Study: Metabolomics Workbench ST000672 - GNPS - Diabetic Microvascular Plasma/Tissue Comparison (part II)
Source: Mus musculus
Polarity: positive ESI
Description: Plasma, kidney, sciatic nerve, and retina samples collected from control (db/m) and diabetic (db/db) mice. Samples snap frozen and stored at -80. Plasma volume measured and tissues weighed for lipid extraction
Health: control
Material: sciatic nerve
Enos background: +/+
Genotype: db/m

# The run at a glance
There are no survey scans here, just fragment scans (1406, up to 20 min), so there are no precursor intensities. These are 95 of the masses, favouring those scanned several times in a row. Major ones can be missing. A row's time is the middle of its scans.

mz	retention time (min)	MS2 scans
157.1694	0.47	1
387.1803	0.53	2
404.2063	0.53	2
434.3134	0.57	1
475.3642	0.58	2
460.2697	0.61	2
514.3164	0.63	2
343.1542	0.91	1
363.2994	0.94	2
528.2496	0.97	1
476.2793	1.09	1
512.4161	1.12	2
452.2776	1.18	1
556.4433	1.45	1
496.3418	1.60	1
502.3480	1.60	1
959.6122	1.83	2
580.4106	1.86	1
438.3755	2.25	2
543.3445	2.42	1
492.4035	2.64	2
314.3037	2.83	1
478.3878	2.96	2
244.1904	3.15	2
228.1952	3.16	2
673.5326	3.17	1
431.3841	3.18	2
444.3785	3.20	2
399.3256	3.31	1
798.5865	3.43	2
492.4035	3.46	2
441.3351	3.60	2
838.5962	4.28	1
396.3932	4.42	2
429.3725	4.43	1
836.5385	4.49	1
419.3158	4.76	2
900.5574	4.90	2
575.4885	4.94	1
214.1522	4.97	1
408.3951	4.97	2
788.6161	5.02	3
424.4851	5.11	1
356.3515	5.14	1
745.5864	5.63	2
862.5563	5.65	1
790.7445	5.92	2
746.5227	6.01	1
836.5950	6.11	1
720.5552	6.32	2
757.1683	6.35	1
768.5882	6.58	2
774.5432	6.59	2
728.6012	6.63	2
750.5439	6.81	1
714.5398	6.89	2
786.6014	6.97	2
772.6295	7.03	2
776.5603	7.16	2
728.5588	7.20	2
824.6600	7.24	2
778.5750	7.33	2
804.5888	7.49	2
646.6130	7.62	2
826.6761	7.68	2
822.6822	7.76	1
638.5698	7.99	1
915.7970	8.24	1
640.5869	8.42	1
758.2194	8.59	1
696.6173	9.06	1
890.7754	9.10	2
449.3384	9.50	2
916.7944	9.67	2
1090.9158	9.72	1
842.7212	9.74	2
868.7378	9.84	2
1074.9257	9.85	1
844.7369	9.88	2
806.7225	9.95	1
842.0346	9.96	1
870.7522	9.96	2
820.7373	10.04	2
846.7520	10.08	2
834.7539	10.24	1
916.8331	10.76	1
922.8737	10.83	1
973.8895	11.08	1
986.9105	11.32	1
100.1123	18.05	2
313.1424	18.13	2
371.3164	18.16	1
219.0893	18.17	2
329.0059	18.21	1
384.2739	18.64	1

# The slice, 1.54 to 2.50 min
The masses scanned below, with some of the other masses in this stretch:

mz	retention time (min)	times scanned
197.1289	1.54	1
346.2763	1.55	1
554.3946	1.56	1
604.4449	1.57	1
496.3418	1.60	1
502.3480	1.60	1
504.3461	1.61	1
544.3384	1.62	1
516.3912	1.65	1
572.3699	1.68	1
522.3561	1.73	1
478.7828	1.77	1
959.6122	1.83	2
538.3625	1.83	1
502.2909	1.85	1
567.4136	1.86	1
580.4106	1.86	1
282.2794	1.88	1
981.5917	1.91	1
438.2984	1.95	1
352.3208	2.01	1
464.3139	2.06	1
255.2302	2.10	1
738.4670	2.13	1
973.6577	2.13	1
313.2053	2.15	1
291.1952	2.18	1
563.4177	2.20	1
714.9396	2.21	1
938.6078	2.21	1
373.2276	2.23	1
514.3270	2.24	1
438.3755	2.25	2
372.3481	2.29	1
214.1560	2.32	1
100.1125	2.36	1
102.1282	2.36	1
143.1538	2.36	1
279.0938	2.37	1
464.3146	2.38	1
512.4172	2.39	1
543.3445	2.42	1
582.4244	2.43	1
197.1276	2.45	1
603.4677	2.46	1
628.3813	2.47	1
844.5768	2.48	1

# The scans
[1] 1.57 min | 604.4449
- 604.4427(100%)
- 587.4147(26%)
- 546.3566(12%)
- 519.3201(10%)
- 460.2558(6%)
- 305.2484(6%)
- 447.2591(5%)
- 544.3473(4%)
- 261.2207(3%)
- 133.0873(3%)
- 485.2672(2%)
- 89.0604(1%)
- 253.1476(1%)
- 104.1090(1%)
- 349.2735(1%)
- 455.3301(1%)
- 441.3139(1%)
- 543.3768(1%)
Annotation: Ion formula probably C32H62NO9+. Estimated probability 0.59.
Annotated peaks: m/z 261.2207 C18H29O+; m/z 305.2484 C20H33O2+; m/z 447.2591 C22H39O9+; m/z 587.4147 C32H59O9+ (loss of NH3); m/z 604.4427 precursor
Chance of each structure for C32H58O9 [M+NH4]+: CCCCCCCCCCc1ccc(OCCOCCOCCOCCOCCOCCOCCOCCO)cc1 (in silico): 0.17; none of these: 0.83

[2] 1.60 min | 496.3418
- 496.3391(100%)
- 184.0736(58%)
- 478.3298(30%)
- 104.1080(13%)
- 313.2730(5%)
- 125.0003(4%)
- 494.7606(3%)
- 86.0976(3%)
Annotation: Fragments are those of a lysophosphatidylcholine. Mass fits LPC 16:0, C24H50NO7P, as [M+H]+.
Annotated peaks: m/z 86.0976 C5H12N+; m/z 104.1080 C5H14NO+; m/z 125.0003 C2H6O4P+; m/z 184.0736 C5H15NO4P+; m/z 313.2730 C19H37O3+; m/z 478.3298 C24H49NO6P+ (loss of H2O); m/z 496.3391 precursor

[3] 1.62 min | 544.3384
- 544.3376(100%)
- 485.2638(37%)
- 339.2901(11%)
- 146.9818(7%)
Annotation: C26H52NNaO7P+; most likely C26H52NO7P as [M+Na]+. No structure assigned. Estimated probability 0.98. Likely class: Glycerophospholipids.
Annotated peaks: m/z 146.9818 C2H5NaO4P+; m/z 339.2901 C21H39O3+; m/z 485.2638 C23H43NaO7P+ (loss of C3H9N); m/z 544.3376 precursor

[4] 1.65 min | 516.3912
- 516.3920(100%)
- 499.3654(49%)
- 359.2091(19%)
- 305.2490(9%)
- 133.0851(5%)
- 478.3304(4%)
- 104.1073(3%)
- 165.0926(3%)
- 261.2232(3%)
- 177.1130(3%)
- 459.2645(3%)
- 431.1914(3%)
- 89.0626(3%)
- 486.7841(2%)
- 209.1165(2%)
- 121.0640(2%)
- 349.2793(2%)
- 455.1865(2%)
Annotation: C28H54NO7+; most likely C28H50O7 as [M+NH4]+. No structure assigned. Estimated probability 0.92. Likely class: Benzene and substituted derivatives.
Annotated peaks: m/z 121.0640 C8H9O+; m/z 209.1165 C12H17O3+; m/z 261.2232 C18H29O+; m/z 359.2091 C18H31O7+; m/z 499.3654 C28H51O7+ (loss of NH3); m/z 516.3920 precursor
Chance of each structure for C28H50O7 [M+NH4]+: CCCCCCCCCCc1ccc(OCCOCCOCCOCCOCCOCCO)cc1: 0.08; CCCCCCCC(C)(C)c1ccc(OCCOCCOCCOCCOCCOCCO)cc1 (in silico): 0.03; none of these: 0.89

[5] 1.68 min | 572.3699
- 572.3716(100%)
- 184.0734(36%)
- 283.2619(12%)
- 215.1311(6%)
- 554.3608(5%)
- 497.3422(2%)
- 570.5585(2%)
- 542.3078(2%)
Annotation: Lipid: LPC 22:4 (C30H54NO7P, [M+H]+).
Annotated peaks: m/z 184.0734 C5H15NO4P+; m/z 215.1311 C14H17NO+•; m/z 283.2619 C18H35O2+; m/z 497.3422 C28H50O5P+ (loss of C2H5NO2); m/z 554.3608 C30H53NO6P+ (loss of H2O); m/z 572.3716 precursor

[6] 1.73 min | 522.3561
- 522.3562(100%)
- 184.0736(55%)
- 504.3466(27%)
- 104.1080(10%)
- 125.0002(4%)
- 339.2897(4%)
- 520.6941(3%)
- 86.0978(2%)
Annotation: Lipid: LPC 18:1 (C26H52NO7P, [M+H]+).
Annotated peaks: m/z 104.1080 C5H14NO+; m/z 125.0002 C2H6O4P+; m/z 184.0736 C5H15NO4P+; m/z 339.2897 C21H39O3+; m/z 504.3466 C26H51NO6P+ (loss of H2O); m/z 522.3562 precursor

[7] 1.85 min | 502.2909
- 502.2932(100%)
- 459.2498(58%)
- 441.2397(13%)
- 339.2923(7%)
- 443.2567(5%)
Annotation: Lipid LPE 18:1 (C23H46NO7P, [M+Na]+), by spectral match. (lysophosphatidylethanolamine).
Annotated peaks: m/z 339.2923 C21H39O3+; m/z 441.2397 C21H39NaO6P+ (loss of C2H7NO); m/z 459.2498 C21H41NaO7P+ (loss of C2H5N); m/z 502.2932 precursor

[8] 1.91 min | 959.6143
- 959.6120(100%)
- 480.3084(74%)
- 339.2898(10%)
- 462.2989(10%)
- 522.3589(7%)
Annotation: Elutes with scan 7, and together they fit one molecule, C23H46NO7P, as [M+Na]+ there and [2M+H]+ here. That would make the ion C46H93N2O14P2+.
Annotated peaks: m/z 339.2898 C21H39O3+; m/z 959.6120 precursor

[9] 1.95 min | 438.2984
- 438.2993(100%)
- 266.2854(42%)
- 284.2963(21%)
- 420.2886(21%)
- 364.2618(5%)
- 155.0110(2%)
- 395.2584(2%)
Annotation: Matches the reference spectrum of LPE O-16:1: C21H44NO6P, ion [M+H]+. Double-bond position and branching are not determined. (ether lysophosphatidylethanolamine).
Annotated peaks: m/z 155.0110 C3H8O5P+; m/z 266.2854 C18H36N+; m/z 284.2963 C18H38NO+; m/z 364.2618 C18H39NO4P+ (loss of C3H6O2); m/z 420.2886 C21H43NO5P+ (loss of H2O); m/z 438.2993 precursor

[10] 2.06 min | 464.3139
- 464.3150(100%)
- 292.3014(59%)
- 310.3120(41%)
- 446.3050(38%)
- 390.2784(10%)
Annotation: Composition C23H47NO6P+; not identified further. Estimated probability 1.00. Likely class: Glycerophospholipids.
Annotated peaks: m/z 292.3014 C20H38N+; m/z 310.3120 C20H40NO+; m/z 390.2784 C20H41NO4P+ (loss of C3H6O2); m/z 446.3050 C23H45NO5P+ (loss of H2O); m/z 464.3150 precursor

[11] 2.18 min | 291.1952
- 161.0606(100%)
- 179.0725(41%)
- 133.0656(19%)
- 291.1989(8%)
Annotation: Best structure, with high confidence: Octinoxate, CCCCC(CC)COC(=O)C=Cc1ccc(OC)cc1 (C18H26O3, [M+H]+). Estimated probability 0.99. Likely class: Cinnamic acids and derivatives.
Annotated peaks: m/z 133.0656 C9H9O+; m/z 161.0606 C10H9O2+; m/z 291.1989 precursor
Chance of each structure for C18H26O3 [M+H]+: Octinoxate, CCCCC(CC)COC(=O)C=Cc1ccc(OC)cc1: 0.99; none of these: 0.01

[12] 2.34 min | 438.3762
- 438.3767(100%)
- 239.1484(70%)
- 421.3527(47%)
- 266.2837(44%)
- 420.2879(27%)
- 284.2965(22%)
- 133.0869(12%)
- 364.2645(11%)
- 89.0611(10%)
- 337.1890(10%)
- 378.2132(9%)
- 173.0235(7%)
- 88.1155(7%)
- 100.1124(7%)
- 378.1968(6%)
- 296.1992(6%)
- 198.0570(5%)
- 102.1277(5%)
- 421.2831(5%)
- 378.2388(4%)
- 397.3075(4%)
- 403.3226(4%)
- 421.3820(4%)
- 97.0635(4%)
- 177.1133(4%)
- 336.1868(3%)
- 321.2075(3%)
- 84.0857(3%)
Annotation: Composition C23H52NO6+; not identified further. A better scan would help confirm this.

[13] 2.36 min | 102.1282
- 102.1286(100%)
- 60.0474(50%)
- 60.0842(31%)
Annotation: Ion formula probably C6H16N+.

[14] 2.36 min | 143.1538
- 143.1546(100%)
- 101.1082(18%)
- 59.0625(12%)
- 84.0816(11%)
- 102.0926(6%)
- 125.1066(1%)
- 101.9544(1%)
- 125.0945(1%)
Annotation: C8H19N2+; most likely C8H18N2 as [M+H]+. No structure assigned. Estimated probability 0.87. Likely class: Organonitrogen compounds.
Annotated peaks: m/z 84.0816 C5H10N+ (loss of C3H9N); m/z 101.1082 C5H13N2+ (loss of C3H6); m/z 143.1546 precursor
Chance of each structure for C8H18N2 [M+H]+: N,N'-di(propan-2-yl)ethene-1,2-diamine, CC(C)NC=CNC(C)C: 0.06; N,N'-di(propan-2-yl)ethanimidamide, CC(=NC(C)C)NC(C)C: 0.06; none of these: 0.88

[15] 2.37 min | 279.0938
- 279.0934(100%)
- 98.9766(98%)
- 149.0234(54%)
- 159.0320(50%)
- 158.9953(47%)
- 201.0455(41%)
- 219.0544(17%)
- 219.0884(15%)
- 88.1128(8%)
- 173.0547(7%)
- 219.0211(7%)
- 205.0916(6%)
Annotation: Composition C18H16OP+; not identified further. Some main peaks are unassigned, so the spectrum may be mixed.

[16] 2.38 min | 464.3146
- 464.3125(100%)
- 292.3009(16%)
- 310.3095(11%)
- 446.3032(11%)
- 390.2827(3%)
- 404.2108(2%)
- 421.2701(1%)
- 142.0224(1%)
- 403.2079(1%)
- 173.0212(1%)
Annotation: [M+H]+ of LPE O-18:2, C23H46NO6P. Estimated probability 0.92.
Annotated peaks: m/z 173.0212 C3H10O6P+; m/z 292.3009 C20H38N+; m/z 310.3095 C20H40NO+; m/z 421.2701 C21H42O6P+ (loss of C2H5N); m/z 446.3032 C23H45NO5P+ (loss of H2O); m/z 464.3125 precursor

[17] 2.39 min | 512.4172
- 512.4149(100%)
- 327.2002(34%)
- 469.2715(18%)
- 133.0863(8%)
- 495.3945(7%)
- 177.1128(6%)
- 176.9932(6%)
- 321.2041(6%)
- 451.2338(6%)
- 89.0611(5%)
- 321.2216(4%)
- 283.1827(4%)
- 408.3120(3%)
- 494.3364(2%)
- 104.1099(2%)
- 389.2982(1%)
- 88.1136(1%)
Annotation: C26H58NO8+; most likely C26H54O8 as [M+NH4]+. No structure assigned.

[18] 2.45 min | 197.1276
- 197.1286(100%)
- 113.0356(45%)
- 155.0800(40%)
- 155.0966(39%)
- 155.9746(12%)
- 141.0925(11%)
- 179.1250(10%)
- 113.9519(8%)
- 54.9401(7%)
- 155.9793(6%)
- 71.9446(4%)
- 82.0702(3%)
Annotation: Ion formula probably C10H17N2O2+. A better scan would help confirm this.

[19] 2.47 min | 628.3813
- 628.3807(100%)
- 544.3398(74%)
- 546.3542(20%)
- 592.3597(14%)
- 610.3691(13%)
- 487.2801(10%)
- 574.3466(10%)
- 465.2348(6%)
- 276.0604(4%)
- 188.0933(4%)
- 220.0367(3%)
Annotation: Neutral losses: 2 H2O to 592.3597. Formula candidates: C31H54N3O10+, score 0.16. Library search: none.

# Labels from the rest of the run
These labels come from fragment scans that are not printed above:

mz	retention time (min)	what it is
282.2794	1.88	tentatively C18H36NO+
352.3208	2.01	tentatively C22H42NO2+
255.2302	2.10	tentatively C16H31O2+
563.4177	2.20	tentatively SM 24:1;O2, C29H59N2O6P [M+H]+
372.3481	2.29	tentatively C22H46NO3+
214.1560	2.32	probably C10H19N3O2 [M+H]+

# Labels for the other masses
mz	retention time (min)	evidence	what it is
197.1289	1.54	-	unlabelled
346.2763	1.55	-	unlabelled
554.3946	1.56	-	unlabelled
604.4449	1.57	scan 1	tentatively C32H62NO9+
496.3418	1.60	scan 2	LPC 16:0, C24H50NO7P [M+H]+
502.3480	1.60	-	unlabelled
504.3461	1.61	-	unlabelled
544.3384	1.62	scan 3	probably C26H52NO7P [M+Na]+
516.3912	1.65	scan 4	probably C28H50O7 [M+NH4]+
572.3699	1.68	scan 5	LPC 22:4, C30H54NO7P [M+H]+
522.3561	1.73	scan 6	LPC 18:1, C26H52NO7P [M+H]+
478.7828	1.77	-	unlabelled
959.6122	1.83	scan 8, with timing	probably [2M+H]+ of the molecule that gives 502.2909 (putatively LPE 18:1)
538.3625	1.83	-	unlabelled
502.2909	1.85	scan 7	putatively LPE 18:1, C23H46NO7P [M+Na]+
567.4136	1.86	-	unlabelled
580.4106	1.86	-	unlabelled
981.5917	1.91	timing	probably [2M+Na]+ of the molecule that gives 502.2909 (putatively LPE 18:1)
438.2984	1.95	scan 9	putatively LPE O-16:1, C21H44NO6P [M+H]+
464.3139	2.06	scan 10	C23H47NO6P+
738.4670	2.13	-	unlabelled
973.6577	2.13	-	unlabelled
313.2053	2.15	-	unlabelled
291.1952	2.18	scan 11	Octinoxate, C18H26O3 [M+H]+, usually a lab contaminant
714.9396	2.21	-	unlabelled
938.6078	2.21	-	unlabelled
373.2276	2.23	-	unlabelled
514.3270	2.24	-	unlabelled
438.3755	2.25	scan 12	probably C23H52NO6+
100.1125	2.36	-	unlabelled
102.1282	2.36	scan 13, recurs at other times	tentatively C6H16N+ (perhaps background, or a peak's tail)
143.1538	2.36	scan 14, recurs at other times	probably C8H18N2 [M+H]+ (perhaps background, or a peak's tail)
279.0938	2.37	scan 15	probably C18H16OP+ (the spectrum may be mixed)
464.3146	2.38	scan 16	LPE O-18:2, C23H46NO6P [M+H]+
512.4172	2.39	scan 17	probably C26H54O8 [M+NH4]+
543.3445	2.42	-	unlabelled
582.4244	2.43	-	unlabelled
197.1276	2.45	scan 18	tentatively C10H17N2O2+
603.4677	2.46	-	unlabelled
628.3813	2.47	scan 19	unlabelled
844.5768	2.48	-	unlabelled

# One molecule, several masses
- At 1.85 min, 3 masses probably come from one molecule, putatively LPE 18:1 (C23H46NO7P): 502.2909 [M+Na]+, 959.6122 [2M+H]+ and 981.5917 [2M+Na]+.